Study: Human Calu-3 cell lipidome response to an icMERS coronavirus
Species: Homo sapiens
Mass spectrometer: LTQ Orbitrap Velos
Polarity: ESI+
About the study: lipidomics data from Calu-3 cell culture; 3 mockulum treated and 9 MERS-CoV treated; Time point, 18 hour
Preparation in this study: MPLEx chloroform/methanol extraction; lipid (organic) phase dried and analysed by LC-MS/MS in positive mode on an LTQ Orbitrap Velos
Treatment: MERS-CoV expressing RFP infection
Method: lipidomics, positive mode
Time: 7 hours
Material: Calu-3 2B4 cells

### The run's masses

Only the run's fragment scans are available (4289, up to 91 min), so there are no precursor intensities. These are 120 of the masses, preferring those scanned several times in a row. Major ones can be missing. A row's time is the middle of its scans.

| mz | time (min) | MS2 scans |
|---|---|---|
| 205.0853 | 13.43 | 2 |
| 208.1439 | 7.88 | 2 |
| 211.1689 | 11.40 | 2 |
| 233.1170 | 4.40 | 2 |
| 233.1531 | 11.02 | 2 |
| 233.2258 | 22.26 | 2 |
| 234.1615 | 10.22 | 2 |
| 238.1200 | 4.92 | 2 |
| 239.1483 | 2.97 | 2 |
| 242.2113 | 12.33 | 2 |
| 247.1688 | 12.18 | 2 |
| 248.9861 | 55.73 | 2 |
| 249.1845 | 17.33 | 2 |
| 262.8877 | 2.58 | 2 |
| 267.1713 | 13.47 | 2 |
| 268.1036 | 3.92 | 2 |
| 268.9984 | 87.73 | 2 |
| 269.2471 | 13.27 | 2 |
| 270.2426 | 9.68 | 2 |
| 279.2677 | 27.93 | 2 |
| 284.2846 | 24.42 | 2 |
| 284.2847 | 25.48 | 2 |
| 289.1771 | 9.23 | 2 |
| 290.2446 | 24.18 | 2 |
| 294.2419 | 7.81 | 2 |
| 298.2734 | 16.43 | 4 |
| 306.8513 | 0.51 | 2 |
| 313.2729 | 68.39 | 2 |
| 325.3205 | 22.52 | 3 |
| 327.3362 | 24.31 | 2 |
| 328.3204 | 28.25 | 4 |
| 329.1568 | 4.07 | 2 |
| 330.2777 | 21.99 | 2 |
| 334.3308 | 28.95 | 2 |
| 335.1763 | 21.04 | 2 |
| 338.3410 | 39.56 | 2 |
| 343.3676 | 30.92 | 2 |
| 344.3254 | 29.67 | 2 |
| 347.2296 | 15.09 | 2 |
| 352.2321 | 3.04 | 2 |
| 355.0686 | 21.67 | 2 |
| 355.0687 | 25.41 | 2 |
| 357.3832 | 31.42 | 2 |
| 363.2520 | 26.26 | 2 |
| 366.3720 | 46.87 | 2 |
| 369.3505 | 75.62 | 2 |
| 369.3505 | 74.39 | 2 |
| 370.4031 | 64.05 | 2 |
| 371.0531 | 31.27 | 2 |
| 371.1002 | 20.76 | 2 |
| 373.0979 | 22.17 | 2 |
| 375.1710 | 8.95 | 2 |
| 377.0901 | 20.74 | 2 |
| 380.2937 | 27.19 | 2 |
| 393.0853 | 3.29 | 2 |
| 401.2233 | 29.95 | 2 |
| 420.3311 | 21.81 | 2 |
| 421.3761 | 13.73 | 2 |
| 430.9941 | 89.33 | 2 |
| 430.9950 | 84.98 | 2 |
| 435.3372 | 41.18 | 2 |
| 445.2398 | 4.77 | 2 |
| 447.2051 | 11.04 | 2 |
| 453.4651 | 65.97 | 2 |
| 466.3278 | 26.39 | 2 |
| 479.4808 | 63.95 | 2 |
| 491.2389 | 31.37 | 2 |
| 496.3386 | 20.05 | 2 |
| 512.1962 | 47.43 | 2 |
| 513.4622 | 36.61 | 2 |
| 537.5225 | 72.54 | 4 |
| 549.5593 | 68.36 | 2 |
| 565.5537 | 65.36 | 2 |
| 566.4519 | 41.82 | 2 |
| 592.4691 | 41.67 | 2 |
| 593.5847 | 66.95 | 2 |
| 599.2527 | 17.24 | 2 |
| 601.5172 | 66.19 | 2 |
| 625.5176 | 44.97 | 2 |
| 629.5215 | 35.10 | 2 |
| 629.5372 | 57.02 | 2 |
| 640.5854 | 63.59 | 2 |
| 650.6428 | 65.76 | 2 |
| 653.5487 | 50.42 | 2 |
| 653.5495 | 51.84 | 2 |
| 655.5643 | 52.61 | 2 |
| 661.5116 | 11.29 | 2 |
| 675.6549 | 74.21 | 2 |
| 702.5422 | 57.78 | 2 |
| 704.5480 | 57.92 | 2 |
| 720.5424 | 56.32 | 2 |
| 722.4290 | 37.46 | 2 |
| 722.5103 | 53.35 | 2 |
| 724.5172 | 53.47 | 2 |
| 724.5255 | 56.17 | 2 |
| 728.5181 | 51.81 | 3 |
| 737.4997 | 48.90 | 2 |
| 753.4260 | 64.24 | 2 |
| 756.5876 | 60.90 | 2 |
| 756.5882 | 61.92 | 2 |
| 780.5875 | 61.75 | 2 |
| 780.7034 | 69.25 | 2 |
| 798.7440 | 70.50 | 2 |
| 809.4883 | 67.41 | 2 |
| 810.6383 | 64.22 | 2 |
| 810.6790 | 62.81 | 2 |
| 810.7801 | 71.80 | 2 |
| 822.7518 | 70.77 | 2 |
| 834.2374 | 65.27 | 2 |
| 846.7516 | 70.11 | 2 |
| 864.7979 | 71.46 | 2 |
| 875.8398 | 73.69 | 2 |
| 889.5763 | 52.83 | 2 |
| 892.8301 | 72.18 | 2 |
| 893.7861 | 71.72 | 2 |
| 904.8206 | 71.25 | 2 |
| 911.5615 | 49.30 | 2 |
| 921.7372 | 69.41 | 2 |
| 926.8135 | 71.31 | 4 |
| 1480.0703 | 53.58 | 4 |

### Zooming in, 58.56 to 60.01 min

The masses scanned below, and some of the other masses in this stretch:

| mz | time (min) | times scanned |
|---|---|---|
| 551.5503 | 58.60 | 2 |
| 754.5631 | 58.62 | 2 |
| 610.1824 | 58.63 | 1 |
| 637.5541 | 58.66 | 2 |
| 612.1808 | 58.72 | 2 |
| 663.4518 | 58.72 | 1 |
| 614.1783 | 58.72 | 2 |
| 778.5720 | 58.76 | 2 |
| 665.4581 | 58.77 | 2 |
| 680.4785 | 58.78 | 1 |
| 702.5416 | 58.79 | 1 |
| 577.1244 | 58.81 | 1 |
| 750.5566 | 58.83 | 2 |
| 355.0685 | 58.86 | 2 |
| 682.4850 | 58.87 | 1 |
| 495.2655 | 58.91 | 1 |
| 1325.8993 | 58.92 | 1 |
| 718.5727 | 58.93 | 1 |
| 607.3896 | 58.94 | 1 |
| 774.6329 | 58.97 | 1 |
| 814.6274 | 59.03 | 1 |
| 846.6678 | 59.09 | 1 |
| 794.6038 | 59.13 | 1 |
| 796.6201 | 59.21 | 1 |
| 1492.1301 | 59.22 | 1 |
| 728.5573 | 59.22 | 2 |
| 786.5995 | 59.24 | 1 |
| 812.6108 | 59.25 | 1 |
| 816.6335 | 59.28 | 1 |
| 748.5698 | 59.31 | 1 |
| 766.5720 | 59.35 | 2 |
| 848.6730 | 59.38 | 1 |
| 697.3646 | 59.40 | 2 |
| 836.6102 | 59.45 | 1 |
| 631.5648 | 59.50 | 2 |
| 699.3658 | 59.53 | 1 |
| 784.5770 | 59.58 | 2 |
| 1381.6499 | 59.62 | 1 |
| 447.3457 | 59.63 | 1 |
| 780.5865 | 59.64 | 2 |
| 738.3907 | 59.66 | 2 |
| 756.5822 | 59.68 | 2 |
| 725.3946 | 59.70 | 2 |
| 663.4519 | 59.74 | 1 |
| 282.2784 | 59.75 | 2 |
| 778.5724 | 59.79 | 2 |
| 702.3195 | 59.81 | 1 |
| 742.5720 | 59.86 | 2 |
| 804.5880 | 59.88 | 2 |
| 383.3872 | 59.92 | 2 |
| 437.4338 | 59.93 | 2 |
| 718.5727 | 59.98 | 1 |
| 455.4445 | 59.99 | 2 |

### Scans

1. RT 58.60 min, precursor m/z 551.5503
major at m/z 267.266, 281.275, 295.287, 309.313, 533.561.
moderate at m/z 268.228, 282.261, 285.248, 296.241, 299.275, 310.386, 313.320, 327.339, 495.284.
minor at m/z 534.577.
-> The ion is C35H71N2O2+. This scan alone may not settle the call.

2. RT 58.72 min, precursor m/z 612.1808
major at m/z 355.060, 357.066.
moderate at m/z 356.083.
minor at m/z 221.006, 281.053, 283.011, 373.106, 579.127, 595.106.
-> Likely siloxane background ion. This scan alone may not settle the call. Confidence 0.93.

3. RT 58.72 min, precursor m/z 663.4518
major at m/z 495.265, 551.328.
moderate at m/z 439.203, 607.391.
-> Likely Tris(2,4-di-tert-butylphenyl)phosphate, CC(C)(C)c1ccc(OP(=O)(Oc2ccc(C(C)(C)C)cc2C(C)(C)C)Oc2ccc(C(C)(C)C)cc2C(C)(C)C)c(C(C)(C)C)c1 or a close isomer (C42H63O4P, [M+H]+). Confidence 0.75. Class: Organic phosphoric acids and derivatives.
Assigned peaks: m/z 607.391 C38H56O4P+ (C4H8 lost); m/z 551.328 C34H48O4P+ (C8H16 lost); m/z 495.265 C30H40O4P+ (C12H24 lost); m/z 439.203 C26H32O4P+
Structure candidates for C42H63O4P [M+H]+, most likely first: 40% Tris(2,4-di-tert-butylphenyl)phosphate, CC(C)(C)c1ccc(OP(=O)(Oc2ccc(C(C)(C)C)cc2C(C)(C)C)Oc2ccc(C(C)(C)C)cc2C(C)(C)C)c(C(C)(C)C)c1; 4% tris(3,5-ditert-butylphenyl) phosphate, CC(C)(C)c1cc(OP(=O)(Oc2cc(C(C)(C)C)cc(C(C)(C)C)c2)Oc2cc(C(C)(C)C)cc(C(C)(C)C)c2)cc(C(C)(C)C)c1; 56% not listed

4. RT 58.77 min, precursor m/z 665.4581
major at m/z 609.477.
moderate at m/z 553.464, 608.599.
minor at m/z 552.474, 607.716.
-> The ion is C42H64O4P+. The selected precursor is its M+2 isotope peak.

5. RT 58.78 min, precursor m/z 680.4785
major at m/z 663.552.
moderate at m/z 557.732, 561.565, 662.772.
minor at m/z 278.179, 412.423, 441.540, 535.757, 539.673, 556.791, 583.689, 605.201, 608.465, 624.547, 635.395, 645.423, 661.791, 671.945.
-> Ion formula probably C42H67NO4P+. Another ion of the same compound would help confirm this. Some main peaks are unassigned, so the spectrum may be mixed.

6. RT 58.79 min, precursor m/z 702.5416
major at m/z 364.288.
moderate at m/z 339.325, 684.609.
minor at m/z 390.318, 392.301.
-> Ion formula probably C39H77NO7P+. This scan alone may not settle the call. Confidence 0.85.
Assigned peaks: m/z 339.325 C22H43O2+

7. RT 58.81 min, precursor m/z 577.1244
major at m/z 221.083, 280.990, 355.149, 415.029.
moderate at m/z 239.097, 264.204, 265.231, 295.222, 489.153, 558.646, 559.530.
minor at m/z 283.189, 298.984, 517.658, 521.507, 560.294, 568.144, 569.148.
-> Likely siloxane background ion. This scan alone may not settle the call. Confidence 0.93.

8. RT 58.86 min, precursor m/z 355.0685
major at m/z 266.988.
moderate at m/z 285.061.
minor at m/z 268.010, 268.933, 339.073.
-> Likely siloxane background ion. This scan alone may not settle the call. Confidence 0.93.

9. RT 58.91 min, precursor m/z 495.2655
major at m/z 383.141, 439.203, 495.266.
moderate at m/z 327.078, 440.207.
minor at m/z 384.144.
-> Tentatively tris(4-tert-butylphenyl) phosphate, CC(C)(C)c1ccc(OP(=O)(Oc2ccc(C(C)(C)C)cc2)Oc2ccc(C(C)(C)C)cc2)cc1 (C30H39O4P, [M+H]+). Confidence 0.54. Class: Organic phosphoric acids and derivatives.
Assigned peaks: m/z 495.266 C30H40O4P+ (precursor); m/z 439.203 C26H32O4P+ (C4H8 lost); m/z 383.141 C22H24O4P+ (C8H16 lost); m/z 327.078 C18H16O4P+ (C12H24 lost)
Structure candidates for C30H39O4P [M+H]+, most likely first: 54% tris(4-tert-butylphenyl) phosphate, CC(C)(C)c1ccc(OP(=O)(Oc2ccc(C(C)(C)C)cc2)Oc2ccc(C(C)(C)C)cc2)cc1; 9% Tris(tert-butylphenyl) phosphate, CC(C)(C)c1ccccc1OP(=O)(Oc1ccccc1C(C)(C)C)Oc1ccccc1C(C)(C)C; 6% tris[4-(2-methylpropyl)phenyl] phosphate, CC(C)Cc1ccc(OP(=O)(Oc2ccc(CC(C)C)cc2)Oc2ccc(CC(C)C)cc2)cc1; 31% not listed

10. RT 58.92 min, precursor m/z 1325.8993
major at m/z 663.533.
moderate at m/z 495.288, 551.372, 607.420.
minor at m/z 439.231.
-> Ion formula probably C84H127O8P2+. Another ion of the same compound would help confirm this. Some main peaks are unassigned, so the spectrum may be mixed.

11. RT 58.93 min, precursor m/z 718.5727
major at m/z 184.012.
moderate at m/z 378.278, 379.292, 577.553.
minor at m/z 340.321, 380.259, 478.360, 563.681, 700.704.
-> Ion formula probably C40H81NO7P+. This scan alone may not settle the call. Confidence 0.79.
Assigned peaks: m/z 577.553 C38H73O3+ (C2H8NO4P lost); m/z 378.278 C26H36NO+

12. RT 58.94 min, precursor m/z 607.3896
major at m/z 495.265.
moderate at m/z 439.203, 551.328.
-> Likely formula C38H55O4P ([M+H]+, ion C38H56O4P+). Confidence 0.88. Class: Organic phosphoric acids and derivatives.
Assigned peaks: m/z 551.328 C34H48O4P+ (C4H8 lost); m/z 495.265 C30H40O4P+ (C8H16 lost); m/z 439.203 C26H32O4P+ (C12H24 lost)
Structure candidates for C38H55O4P [M+H]+, most likely first: 16% CC(C)(C)c1ccc(OP(=O)(Oc2ccc(C(C)(C)C)cc2C(C)(C)C)Oc2ccc(C(C)(C)C)cc2C(C)(C)C)cc1 (in silico); 4% (2-tert-butylphenyl) bis(2,4-ditert-butylphenyl) phosphate, CC(C)(C)c1ccc(OP(=O)(Oc2ccccc2C(C)(C)C)Oc2ccc(C(C)(C)C)cc2C(C)(C)C)c(C(C)(C)C)c1; 80% not listed

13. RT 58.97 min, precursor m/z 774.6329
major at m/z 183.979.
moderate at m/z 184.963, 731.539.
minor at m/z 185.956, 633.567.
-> Ion formula probably C44H89NO7P+. This scan alone may not settle the call.

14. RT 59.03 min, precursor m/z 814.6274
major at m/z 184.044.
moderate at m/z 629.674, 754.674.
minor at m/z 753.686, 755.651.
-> Ion formula probably C46H89NO8P+. Confidence 0.86. Class: Glycerophospholipids. This scan alone may not settle the call.

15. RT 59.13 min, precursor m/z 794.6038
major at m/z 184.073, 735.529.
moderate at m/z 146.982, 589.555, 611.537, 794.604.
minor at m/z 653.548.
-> Probably PC O-38:5, C46H84NO7P, as [M+H]+. This scan alone may not settle the call. Confidence 0.86.
Assigned peaks: m/z 794.604 C46H85NO7P+ (precursor); m/z 735.529 C43H76O7P+ (C3H9N lost); m/z 611.537 C41H71O3+ (C5H14NO4P lost); m/z 589.555 C39H73O3+; m/z 184.073 C5H15NO4P+

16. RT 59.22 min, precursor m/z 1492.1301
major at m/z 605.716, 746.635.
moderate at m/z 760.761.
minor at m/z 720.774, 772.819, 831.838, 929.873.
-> Ion formula probably C82H161N2O16P2+. Another ion of the same compound would help confirm this. Some main peaks are unassigned, so the spectrum may be mixed.

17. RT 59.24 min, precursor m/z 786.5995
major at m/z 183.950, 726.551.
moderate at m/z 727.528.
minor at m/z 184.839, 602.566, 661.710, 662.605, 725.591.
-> Ion formula probably C44H85NO8P+. Some main peaks are unassigned, so the spectrum may be mixed.

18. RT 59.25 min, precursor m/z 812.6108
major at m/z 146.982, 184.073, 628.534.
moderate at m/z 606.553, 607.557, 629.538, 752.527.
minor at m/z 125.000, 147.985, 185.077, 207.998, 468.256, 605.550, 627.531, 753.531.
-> Ion formula probably C46H87NO8P+. This scan alone may not settle the call. Confidence 0.82.
Assigned peaks: m/z 627.531 C41H71O4+; m/z 605.550 C39H73O4+; m/z 184.073 C5H15NO4P+

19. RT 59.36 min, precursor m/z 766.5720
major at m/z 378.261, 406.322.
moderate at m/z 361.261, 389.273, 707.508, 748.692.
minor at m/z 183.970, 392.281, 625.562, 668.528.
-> Ion formula probably C44H81NO7P+. This scan alone may not settle the call.

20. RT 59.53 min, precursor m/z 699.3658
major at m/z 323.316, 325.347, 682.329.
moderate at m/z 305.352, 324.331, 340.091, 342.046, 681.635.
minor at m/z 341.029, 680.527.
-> Unknown.

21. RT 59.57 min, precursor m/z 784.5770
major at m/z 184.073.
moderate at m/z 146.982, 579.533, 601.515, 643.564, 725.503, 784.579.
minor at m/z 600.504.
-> Ion formula probably C42H84NNaO8P+. Confidence 0.63. Class: Glycerophospholipids.
Assigned peaks: m/z 784.579 C42H84NNaO8P+ (precursor); m/z 643.564 C40H76NaO4+ (C2H8NO4P lost); m/z 601.515 C37H70NaO4+ (C5H14NO4P lost); m/z 146.982 C2H5NaO4P+

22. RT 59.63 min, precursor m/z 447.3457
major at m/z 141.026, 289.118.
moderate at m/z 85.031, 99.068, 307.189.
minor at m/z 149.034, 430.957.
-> Likely formula C28H46O4 ([M+H]+, ion C28H47O4+). Some main peaks are unassigned, so the spectrum may be mixed.

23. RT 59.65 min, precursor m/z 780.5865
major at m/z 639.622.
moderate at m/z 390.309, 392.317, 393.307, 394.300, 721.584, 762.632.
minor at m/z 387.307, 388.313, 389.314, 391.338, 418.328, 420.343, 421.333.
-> Ion formula probably C45H83NO7P+. This scan alone may not settle the call.

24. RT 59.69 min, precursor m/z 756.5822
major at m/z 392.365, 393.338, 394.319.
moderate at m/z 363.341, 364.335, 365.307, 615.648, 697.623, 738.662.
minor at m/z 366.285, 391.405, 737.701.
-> Ion formula probably C43H81NO7P+. The selected precursor is its M+2 isotope peak. Confidence 0.53.

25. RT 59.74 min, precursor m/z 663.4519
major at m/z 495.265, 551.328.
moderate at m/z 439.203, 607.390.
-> Likely Tris(2,4-di-tert-butylphenyl)phosphate, CC(C)(C)c1ccc(OP(=O)(Oc2ccc(C(C)(C)C)cc2C(C)(C)C)Oc2ccc(C(C)(C)C)cc2C(C)(C)C)c(C(C)(C)C)c1 or a close isomer (C42H63O4P, [M+H]+). Confidence 0.75. Class: Organic phosphoric acids and derivatives.
Assigned peaks: m/z 607.390 C38H56O4P+ (C4H8 lost); m/z 551.328 C34H48O4P+ (C8H16 lost); m/z 495.265 C30H40O4P+ (C12H24 lost); m/z 439.203 C26H32O4P+
Structure candidates for C42H63O4P [M+H]+, most likely first: 40% Tris(2,4-di-tert-butylphenyl)phosphate, CC(C)(C)c1ccc(OP(=O)(Oc2ccc(C(C)(C)C)cc2C(C)(C)C)Oc2ccc(C(C)(C)C)cc2C(C)(C)C)c(C(C)(C)C)c1; 4% tris(3,5-ditert-butylphenyl) phosphate, CC(C)(C)c1cc(OP(=O)(Oc2cc(C(C)(C)C)cc(C(C)(C)C)c2)Oc2cc(C(C)(C)C)cc(C(C)(C)C)c2)cc(C(C)(C)C)c1; 56% not listed

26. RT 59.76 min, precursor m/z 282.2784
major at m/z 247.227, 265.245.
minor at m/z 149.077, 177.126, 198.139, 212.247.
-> The ion is C18H36NO+. This scan alone may not settle the call. Some main peaks are unassigned, so the spectrum may be mixed.

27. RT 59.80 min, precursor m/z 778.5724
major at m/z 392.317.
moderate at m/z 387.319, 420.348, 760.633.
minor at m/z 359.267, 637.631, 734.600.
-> Ion formula probably C45H81NO7P+. This scan alone may not settle the call.

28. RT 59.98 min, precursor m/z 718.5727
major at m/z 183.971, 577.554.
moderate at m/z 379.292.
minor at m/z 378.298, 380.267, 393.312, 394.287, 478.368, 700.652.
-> The ion is C40H81NO7P+. Confidence 0.92. Class: Glycerophospholipids.
Assigned peaks: m/z 577.554 C38H73O3+ (C2H8NO4P lost); m/z 393.312 C21H46O4P+

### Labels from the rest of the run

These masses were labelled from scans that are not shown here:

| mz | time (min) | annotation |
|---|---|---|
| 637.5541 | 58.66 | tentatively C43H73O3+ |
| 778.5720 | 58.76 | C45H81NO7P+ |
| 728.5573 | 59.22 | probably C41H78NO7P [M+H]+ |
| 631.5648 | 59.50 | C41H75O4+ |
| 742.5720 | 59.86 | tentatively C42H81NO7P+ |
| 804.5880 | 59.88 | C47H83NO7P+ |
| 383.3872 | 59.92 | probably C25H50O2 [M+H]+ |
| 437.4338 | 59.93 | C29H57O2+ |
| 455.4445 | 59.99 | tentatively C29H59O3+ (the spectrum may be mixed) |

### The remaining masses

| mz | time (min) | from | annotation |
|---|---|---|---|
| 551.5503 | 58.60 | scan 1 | probably C35H71N2O2+ |
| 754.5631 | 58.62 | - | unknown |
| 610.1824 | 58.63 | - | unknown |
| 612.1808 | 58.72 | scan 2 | probably a siloxane background ion |
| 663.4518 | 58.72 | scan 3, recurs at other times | likely Tris(2,4-di-tert-butylphenyl)phosphate or an isomer, C42H63O4P [M+H]+, usually a lab contaminant (perhaps background, or a peak's tail) |
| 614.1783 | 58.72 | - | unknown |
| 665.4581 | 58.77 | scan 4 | perhaps an isotope peak of C42H64O4P+ |
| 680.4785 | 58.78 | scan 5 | tentatively C42H67NO4P+ (the spectrum may be mixed) |
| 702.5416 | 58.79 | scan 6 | tentatively C39H77NO7P+ |
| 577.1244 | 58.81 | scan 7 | probably a siloxane background ion |
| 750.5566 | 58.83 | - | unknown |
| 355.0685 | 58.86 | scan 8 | probably a siloxane background ion |
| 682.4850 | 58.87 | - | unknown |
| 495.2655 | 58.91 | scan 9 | tentatively tris(4-tert-butylphenyl) phosphate, C30H39O4P [M+H]+, usually a lab contaminant |
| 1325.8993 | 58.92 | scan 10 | tentatively C84H127O8P2+ (the spectrum may be mixed) |
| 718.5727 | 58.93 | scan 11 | tentatively C40H81NO7P+ |
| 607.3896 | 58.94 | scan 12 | probably C38H55O4P [M+H]+ |
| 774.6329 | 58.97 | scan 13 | tentatively C44H89NO7P+ |
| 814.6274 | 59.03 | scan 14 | tentatively C46H89NO8P+ |
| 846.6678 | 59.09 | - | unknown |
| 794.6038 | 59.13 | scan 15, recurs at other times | likely PC O-38:5, C46H84NO7P [M+H]+ (perhaps background, or a peak's tail) |
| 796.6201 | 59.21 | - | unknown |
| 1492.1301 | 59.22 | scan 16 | tentatively C82H161N2O16P2+ (the spectrum may be mixed) |
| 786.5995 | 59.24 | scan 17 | tentatively C44H85NO8P+ (the spectrum may be mixed) |
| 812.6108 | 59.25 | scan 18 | tentatively C46H87NO8P+ |
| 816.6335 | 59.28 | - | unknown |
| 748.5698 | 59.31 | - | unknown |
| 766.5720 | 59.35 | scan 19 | tentatively C44H81NO7P+ |
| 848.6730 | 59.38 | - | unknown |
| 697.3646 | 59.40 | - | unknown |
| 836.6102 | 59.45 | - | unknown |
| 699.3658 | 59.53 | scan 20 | unknown |
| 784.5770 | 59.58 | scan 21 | tentatively C42H84NNaO8P+ |
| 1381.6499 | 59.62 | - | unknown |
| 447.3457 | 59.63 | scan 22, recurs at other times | probably C28H46O4 [M+H]+ (the spectrum may be mixed) (perhaps background, or a peak's tail) |
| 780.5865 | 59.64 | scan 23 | tentatively C45H83NO7P+ |
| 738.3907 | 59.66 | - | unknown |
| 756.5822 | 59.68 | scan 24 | perhaps an isotope peak of C43H81NO7P+ |
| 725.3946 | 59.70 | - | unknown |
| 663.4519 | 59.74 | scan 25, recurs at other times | likely Tris(2,4-di-tert-butylphenyl)phosphate or an isomer, C42H63O4P [M+H]+, usually a lab contaminant (perhaps background, or a peak's tail) |
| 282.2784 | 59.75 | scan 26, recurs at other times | probably C18H36NO+ (the spectrum may be mixed) (perhaps background, or a peak's tail) |
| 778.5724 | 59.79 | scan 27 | tentatively C45H81NO7P+ |
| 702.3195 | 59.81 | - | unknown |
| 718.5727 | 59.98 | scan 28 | C40H81NO7P+ |